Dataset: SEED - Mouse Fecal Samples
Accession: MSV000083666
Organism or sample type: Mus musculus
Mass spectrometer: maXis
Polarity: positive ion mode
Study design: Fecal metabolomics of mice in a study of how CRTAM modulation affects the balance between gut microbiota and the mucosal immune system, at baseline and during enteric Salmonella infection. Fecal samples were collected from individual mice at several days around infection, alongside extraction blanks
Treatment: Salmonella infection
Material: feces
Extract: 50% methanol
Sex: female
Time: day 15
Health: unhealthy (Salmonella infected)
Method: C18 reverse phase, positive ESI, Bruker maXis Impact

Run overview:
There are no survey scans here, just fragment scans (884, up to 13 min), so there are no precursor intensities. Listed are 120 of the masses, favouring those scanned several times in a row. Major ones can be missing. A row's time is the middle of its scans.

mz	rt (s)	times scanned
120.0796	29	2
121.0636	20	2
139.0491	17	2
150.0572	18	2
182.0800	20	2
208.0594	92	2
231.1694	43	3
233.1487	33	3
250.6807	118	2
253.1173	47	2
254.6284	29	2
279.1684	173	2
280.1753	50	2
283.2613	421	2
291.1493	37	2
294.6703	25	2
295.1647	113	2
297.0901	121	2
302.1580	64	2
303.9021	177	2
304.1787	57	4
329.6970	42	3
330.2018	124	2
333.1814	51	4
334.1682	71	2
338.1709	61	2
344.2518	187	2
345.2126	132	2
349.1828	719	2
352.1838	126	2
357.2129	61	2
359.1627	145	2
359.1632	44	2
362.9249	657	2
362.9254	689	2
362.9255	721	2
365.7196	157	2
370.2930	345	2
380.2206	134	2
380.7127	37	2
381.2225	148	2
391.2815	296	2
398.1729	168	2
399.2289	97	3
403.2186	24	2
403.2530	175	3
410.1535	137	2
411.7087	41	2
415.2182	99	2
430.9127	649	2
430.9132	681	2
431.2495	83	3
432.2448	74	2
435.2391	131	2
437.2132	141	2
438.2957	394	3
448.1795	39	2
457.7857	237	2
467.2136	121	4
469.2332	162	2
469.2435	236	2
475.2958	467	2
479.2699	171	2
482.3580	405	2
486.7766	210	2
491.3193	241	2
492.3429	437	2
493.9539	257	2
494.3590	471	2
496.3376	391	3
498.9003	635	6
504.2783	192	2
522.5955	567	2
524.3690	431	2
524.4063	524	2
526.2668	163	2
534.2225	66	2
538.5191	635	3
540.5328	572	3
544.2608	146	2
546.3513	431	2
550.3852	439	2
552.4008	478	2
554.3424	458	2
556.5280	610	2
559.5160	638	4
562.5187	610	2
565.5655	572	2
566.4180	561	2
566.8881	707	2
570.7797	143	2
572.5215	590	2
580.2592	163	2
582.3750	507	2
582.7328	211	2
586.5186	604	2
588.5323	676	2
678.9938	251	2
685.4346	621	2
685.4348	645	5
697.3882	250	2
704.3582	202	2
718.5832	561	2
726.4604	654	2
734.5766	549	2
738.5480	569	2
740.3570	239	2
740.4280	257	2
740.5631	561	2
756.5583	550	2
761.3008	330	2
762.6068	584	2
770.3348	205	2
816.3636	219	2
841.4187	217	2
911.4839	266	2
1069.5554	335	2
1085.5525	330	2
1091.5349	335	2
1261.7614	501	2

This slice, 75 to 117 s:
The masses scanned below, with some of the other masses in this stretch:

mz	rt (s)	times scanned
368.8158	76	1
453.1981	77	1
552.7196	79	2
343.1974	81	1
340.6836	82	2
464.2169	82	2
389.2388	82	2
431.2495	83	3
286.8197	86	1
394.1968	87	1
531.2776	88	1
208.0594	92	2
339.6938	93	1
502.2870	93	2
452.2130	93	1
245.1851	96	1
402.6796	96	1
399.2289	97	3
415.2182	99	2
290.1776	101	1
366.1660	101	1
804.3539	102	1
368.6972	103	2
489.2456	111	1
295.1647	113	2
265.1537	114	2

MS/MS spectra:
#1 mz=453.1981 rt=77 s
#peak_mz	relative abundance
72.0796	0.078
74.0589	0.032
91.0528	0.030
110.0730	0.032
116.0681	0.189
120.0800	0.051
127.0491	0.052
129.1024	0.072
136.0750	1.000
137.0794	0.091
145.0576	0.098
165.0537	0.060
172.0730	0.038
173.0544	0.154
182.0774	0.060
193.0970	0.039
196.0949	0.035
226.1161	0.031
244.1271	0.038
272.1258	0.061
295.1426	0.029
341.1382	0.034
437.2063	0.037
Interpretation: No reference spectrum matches. No formula scored well. Small ions: 136.0750 C8H10NO+, 72.0796 C4H10N+. Possible markers: 136.0750 (tyrosine immonium).

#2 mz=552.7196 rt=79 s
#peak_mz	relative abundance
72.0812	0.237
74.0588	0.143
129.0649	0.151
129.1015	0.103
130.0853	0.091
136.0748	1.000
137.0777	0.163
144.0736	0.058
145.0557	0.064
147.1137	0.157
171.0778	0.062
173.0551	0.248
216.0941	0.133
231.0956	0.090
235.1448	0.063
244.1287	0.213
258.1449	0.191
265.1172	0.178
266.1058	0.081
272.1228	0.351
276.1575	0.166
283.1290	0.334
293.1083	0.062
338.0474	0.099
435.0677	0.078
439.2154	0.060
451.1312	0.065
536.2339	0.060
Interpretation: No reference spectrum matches. No formula scored well. Small ions: 136.0748 C8H10NO+, 129.1015 C6H13N2O+, 74.0588 C3H8NO+, 72.0812 C4H10N+. Possible markers: 136.0748 (tyrosine immonium).

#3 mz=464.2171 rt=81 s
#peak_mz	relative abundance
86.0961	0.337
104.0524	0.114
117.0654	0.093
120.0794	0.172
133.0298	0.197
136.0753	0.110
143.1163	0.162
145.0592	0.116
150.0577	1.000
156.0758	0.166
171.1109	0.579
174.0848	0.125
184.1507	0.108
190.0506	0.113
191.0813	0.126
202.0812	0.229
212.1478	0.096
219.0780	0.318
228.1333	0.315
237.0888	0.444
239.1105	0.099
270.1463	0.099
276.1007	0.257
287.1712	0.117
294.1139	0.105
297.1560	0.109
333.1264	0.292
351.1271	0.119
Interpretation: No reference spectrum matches. No formula scored well. Small ions: 174.0848 C6H12N3O3+, 145.0592 C5H9N2O3+, 136.0753 C8H10NO+, 86.0961 C5H12N+.

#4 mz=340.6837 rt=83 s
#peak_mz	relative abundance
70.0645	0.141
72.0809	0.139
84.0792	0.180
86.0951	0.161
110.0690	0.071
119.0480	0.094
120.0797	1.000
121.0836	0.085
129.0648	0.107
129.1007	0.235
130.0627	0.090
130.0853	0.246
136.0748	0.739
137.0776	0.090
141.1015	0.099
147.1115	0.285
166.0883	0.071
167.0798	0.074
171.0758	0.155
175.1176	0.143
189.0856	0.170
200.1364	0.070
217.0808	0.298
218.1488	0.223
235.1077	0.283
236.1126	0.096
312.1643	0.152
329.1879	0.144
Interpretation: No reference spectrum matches. No formula scored well. Small ions: 136.0748 C8H10NO+, 86.0951 C5H12N+, 84.0792 C5H10N+, 72.0809 C4H10N+, 70.0645 C4H8N+. Possible markers: 136.0748 (tyrosine immonium), 86.0951 (leucine or isoleucine immonium), 84.0792 (lysine or pipecolate immonium).

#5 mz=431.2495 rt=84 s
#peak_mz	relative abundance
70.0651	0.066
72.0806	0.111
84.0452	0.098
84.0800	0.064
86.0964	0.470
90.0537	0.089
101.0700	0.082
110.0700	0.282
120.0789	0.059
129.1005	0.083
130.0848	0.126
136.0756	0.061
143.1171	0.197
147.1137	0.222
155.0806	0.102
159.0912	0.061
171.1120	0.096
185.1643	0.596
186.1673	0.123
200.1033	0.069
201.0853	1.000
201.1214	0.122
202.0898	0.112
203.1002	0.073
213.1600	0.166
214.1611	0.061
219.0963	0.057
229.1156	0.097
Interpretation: Ion C19H35N4O7+, likely [M+H]+ of C19H34N4O7; structure open. Estimated probability 0.94.
Annotated peaks: 70.0651 C4H8N+; 72.0806 C4H10N+; 84.0800 C5H10N+; 86.0964 C5H12N+; 90.0537 C3H8NO2+; 101.0700 C4H9N2O+; 110.0700 C5H8N3+; 129.1005 C6H13N2O+; 130.0848 C6H12NO2+; 143.1171 C7H15N2O+; 155.0806 C7H11N2O2+; 159.0912 C10H11N2+; 171.1120 C8H15N2O2+; 185.1643 C10H21N2O+; 201.0853 C8H13N2O4+; 201.1214 C9H17N2O3+; 203.1002 C8H15N2O4+; 219.0963 C8H15N2O5+; 229.1156 C10H17N2O4+
Possible structures for C19H34N4O7 [M+H]+ (probability): CC(C)CC(N)C(=O)NC(C(=O)NC(CCC(=O)O)C(=O)NC(C)C(=O)O)C(C)C (in silico), p=11%; CCC(C)C(N)C(=O)NC(C(=O)NC(CCC(=O)O)C(=O)NC(C)C(=O)O)C(C)C (in silico), p=6%; something else, p=83%

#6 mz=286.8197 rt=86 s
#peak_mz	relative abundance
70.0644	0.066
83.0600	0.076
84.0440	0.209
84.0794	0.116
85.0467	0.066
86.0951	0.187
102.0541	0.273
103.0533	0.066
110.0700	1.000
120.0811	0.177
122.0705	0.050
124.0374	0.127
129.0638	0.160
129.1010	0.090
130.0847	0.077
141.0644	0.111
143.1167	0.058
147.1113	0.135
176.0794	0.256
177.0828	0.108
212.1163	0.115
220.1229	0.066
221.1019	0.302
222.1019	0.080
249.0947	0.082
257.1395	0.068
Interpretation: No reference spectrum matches. No formula scored well. Small ions: 86.0951 C5H12N+, 84.0794 C5H10N+, 84.0440 C4H6NO+, 83.0600 C4H7N2+, 70.0644 C4H8N+. Possible markers: 86.0951 (leucine or isoleucine immonium), 84.0440 (glutamate or glutamine fragment).

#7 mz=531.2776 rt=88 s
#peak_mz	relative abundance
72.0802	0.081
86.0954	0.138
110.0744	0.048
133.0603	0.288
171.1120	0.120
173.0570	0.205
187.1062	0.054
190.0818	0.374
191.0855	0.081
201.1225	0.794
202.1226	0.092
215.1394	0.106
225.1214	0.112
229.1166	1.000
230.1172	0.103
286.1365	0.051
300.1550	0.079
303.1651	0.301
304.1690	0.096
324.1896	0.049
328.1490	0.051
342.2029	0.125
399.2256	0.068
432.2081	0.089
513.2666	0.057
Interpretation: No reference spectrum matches. No formula scored well. Small ions: 86.0954 C5H12N+, 72.0802 C4H10N+.

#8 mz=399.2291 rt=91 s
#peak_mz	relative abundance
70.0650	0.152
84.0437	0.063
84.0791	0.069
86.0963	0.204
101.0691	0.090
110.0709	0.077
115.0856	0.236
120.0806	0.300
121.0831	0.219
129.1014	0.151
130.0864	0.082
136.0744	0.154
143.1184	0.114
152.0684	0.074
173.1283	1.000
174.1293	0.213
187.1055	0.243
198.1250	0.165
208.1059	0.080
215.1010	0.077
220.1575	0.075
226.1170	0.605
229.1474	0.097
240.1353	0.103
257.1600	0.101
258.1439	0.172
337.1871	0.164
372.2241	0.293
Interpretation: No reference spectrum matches. No formula scored well. Small ions: 129.1014 C6H13N2O+, 115.0856 C5H11N2O+, 101.0691 C4H9N2O+, 86.0963 C5H12N+, 84.0791 C5H10N+, 84.0437 C4H6NO+, 70.0650 C4H8N+. Possible markers: 86.0963 (leucine or isoleucine immonium), 70.0650 (proline immonium).

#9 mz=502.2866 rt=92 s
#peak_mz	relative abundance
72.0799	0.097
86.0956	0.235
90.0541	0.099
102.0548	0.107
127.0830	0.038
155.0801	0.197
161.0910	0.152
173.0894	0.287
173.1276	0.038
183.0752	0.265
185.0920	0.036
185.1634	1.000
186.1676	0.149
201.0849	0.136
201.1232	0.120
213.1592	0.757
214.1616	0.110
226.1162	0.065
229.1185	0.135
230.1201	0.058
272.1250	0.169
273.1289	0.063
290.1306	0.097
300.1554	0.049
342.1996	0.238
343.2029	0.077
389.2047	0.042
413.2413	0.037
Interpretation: Ion C22H40N5O8+, likely [M+H]+ of C22H39N5O8; structure open. Estimated probability 0.96. Likely class: Polypeptides.
Annotated peaks: 72.0799 C4H10N+; 86.0956 C5H12N+; 90.0541 C3H8NO2+; 102.0548 C4H8NO2+; 155.0801 C7H11N2O2+; 161.0910 C6H13N2O3+; 183.0752 C8H11N2O3+; 185.1634 C10H21N2O+; 201.0849 C8H13N2O4+; 201.1232 C12H15N3+•; 213.1592 C11H21N2O2+; 226.1162 C10H16N3O3+; 272.1250 C16H18NO3+; 290.1306 C11H20N3O6+; 342.1996 C16H28N3O5+ loss of C6H12N2O3; 389.2047 C21H29N2O5+

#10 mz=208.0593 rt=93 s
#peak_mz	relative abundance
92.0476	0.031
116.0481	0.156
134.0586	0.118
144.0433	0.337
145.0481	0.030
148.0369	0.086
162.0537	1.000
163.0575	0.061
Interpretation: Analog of 2-oxo-1,2,3,4-tetrahydroquinoline-4-carboxylic acid (O=C1CC(C(=O)O)c2ccccc2N1); mass difference +15.9949, +O. That gives C10H9NO4 ([M+H]+). Likely change: an extra oxygen (hydroxylated or oxidized form). The formula is firmer than the structure.
Annotated peaks: 134.0586 C8H8NO+ loss of C2H2O3; 144.0433 C9H6NO+ loss of CH2O2 + H2O; 148.0369 C8H6NO2+ loss of C2H4O2; 162.0537 C9H8NO2+ loss of CH2O2

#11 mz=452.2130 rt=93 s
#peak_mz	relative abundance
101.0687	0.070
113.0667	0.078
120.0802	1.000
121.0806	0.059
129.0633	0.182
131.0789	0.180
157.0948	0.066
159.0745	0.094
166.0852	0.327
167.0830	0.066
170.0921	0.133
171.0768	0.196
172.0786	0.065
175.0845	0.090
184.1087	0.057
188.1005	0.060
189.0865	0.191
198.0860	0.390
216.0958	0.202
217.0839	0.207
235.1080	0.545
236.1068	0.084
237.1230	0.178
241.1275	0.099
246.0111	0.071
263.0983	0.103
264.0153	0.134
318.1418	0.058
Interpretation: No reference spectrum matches. No formula scored well. Small ions: 159.0745 C6H11N2O3+.

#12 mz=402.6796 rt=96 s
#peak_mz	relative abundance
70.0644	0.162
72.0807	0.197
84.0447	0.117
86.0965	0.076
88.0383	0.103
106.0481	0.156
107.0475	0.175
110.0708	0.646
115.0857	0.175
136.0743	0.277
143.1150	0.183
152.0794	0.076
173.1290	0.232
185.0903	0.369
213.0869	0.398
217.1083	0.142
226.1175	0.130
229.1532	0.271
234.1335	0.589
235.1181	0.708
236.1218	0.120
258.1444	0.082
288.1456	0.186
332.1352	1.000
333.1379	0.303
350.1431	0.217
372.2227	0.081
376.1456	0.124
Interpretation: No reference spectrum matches. No formula scored well. Small ions: 115.0857 C5H11N2O+, 106.0481 C3H8NO3+, 88.0383 C3H6NO2+, 86.0965 C5H12N+, 84.0447 C4H6NO+, 72.0807 C4H10N+, 70.0644 C4H8N+. Possible markers: 70.0644 (proline immonium).

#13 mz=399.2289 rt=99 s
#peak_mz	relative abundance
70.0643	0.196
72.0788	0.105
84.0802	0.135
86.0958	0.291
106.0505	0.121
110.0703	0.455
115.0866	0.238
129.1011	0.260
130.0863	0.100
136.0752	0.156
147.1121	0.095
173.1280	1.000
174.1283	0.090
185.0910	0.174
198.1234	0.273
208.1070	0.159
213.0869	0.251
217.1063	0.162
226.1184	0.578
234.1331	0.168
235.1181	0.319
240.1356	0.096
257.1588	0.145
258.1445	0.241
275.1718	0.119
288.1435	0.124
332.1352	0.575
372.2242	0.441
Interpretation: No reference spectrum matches. No formula scored well. Small ions: 136.0752 C8H10NO+, 115.0866 C5H11N2O+, 86.0958 C5H12N+, 84.0802 C5H10N+, 70.0643 C4H8N+. Possible markers: 136.0752 (tyrosine immonium), 86.0958 (leucine or isoleucine immonium), 70.0643 (proline immonium).

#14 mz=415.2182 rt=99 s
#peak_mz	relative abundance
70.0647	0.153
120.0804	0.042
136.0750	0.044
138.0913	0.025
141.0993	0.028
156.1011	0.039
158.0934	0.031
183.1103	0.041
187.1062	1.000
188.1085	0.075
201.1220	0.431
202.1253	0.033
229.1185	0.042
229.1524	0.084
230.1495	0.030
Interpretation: Ion C18H31N4O7+, likely [M+H]+ of C18H30N4O7; structure open. Estimated probability 0.98. Likely class: Polypeptides.
Annotated peaks: 70.0647 C4H8N+; 136.0750 C8H10NO+; 183.1103 C9H15N2O2+; 187.1062 C8H15N2O3+; 201.1220 C9H17N2O3+; 229.1185 C15H17O2+; 229.1524 C11H21N2O3+ loss of C7H10N2O4
Possible structures for C18H30N4O7 [M+H]+ (probability): CCC(C)C(NC(=O)C(N)CC(=O)O)C(=O)N1CCCC1C(=O)NC(C)C(=O)O (in silico), p=8%; CC(C)CC(NC(=O)C(N)CC(=O)O)C(=O)N1CCCC1C(=O)NC(C)C(=O)O (in silico), p=4%; something else, p=88%

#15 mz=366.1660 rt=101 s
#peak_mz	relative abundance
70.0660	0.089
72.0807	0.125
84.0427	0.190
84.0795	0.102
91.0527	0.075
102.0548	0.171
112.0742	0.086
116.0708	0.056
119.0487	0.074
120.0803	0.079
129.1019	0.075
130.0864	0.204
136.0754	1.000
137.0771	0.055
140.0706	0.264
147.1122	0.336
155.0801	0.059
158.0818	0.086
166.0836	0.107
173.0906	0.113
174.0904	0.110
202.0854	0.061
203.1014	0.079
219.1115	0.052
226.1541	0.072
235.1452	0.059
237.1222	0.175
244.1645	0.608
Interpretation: Tentative composition C17H24N3O6+. This scan alone may not settle the call. Estimated probability 0.73.
Annotated peaks: 72.0807 C4H10N+; 84.0427 C4H6NO+; 84.0795 C5H10N+; 91.0527 C7H7+; 102.0548 C4H8NO2+; 112.0742 C6H10NO+; 119.0487 C8H7O+; 129.1019 C6H13N2O+; 136.0754 C8H10NO+; 147.1122 C6H15N2O2+; 155.0801 C7H11N2O2+; 166.0836 C9H12NO2+; 173.0906 C7H13N2O3+ loss of C10H11NO3; 174.0904 C11H12NO+ loss of C6H12N2O5; 202.0854 C12H12NO2+ loss of C5H12N2O4; 203.1014 C8H15N2O4+ loss of C9H9NO2; 219.1115 C12H15N2O2+ loss of C5H9NO4; 237.1222 C12H17N2O3+ loss of C5H7NO3
Possible structures for C17H23N3O6 [M+H]+ (probability): Glu-Ala-Phe, CC(NC(=O)C(N)CCC(=O)O)C(=O)NC(Cc1ccccc1)C(=O)O, p=12%; Ala-Glu-Phe, CC(N)C(=O)NC(CCC(=O)O)C(=O)NC(Cc1ccccc1)C(=O)O, p=5%; something else, p=83%

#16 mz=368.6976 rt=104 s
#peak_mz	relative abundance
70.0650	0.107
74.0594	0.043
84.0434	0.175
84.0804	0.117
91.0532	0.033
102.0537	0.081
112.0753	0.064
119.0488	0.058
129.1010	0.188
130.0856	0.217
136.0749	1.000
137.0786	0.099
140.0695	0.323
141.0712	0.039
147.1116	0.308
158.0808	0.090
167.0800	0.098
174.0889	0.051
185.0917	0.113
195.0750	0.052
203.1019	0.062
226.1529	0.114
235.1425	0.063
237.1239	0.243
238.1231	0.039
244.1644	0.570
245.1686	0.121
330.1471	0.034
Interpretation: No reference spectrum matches. No formula scored well. Small ions: 136.0749 C8H10NO+, 130.0856 C6H12NO2+, 112.0753 C6H10NO+, 102.0537 C4H8NO2+, 84.0804 C5H10N+, 84.0434 C4H6NO+, 70.0650 C4H8N+. Possible markers: 136.0749 (tyrosine immonium), 84.0434 (glutamate or glutamine fragment).

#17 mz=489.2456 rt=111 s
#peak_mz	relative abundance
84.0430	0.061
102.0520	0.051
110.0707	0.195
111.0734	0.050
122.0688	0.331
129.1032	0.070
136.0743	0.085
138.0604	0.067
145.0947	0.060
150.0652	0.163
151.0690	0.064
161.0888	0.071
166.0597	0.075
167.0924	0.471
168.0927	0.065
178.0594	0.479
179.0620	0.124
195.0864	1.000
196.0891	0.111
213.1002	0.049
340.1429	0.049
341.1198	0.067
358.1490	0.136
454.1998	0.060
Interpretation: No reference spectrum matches. No formula scored well. Small ions: 145.0947 C6H13N2O2+, 84.0430 C4H6NO+.

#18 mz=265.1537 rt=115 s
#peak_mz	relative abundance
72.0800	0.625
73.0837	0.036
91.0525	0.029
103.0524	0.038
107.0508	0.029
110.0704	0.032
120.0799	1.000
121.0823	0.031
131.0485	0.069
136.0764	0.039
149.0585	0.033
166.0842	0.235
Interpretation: Ion C14H21N2O3+, likely [M+H]+ of C14H20N2O3; structure open. Estimated probability 1.00. Likely class: Carboxylic acids and derivatives.
Annotated peaks: 72.0800 C4H10N+ loss of C10H11NO3; 131.0485 C9H7O+ loss of C5H14N2O2; 166.0842 C9H12NO2+ loss of C5H9NO
Possible structures for C14H20N2O3 [M+H]+ (probability): Valylphenylalanine, CC(C)C(N)C(=O)NC(Cc1ccccc1)C(=O)O, p=10%; something else, p=90%

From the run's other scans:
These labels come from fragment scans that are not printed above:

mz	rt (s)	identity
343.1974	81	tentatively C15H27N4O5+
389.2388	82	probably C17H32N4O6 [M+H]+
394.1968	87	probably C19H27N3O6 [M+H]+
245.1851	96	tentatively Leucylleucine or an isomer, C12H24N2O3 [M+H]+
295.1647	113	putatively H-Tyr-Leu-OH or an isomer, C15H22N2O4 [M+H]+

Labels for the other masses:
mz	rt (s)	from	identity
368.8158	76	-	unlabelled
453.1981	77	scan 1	unlabelled
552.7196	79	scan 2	unlabelled
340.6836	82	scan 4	unlabelled
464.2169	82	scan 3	unlabelled
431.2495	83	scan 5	probably C19H34N4O7 [M+H]+
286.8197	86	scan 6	unlabelled
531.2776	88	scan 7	unlabelled
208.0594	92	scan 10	probably C10H9NO4 [M+H]+
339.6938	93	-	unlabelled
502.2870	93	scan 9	probably C22H39N5O8 [M+H]+
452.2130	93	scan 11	unlabelled
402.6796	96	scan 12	unlabelled
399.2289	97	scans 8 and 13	unlabelled
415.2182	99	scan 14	probably C18H30N4O7 [M+H]+
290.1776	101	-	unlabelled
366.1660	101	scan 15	tentatively C17H24N3O6+
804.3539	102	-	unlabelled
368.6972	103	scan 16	unlabelled
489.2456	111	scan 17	unlabelled
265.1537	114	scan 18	probably C14H20N2O3 [M+H]+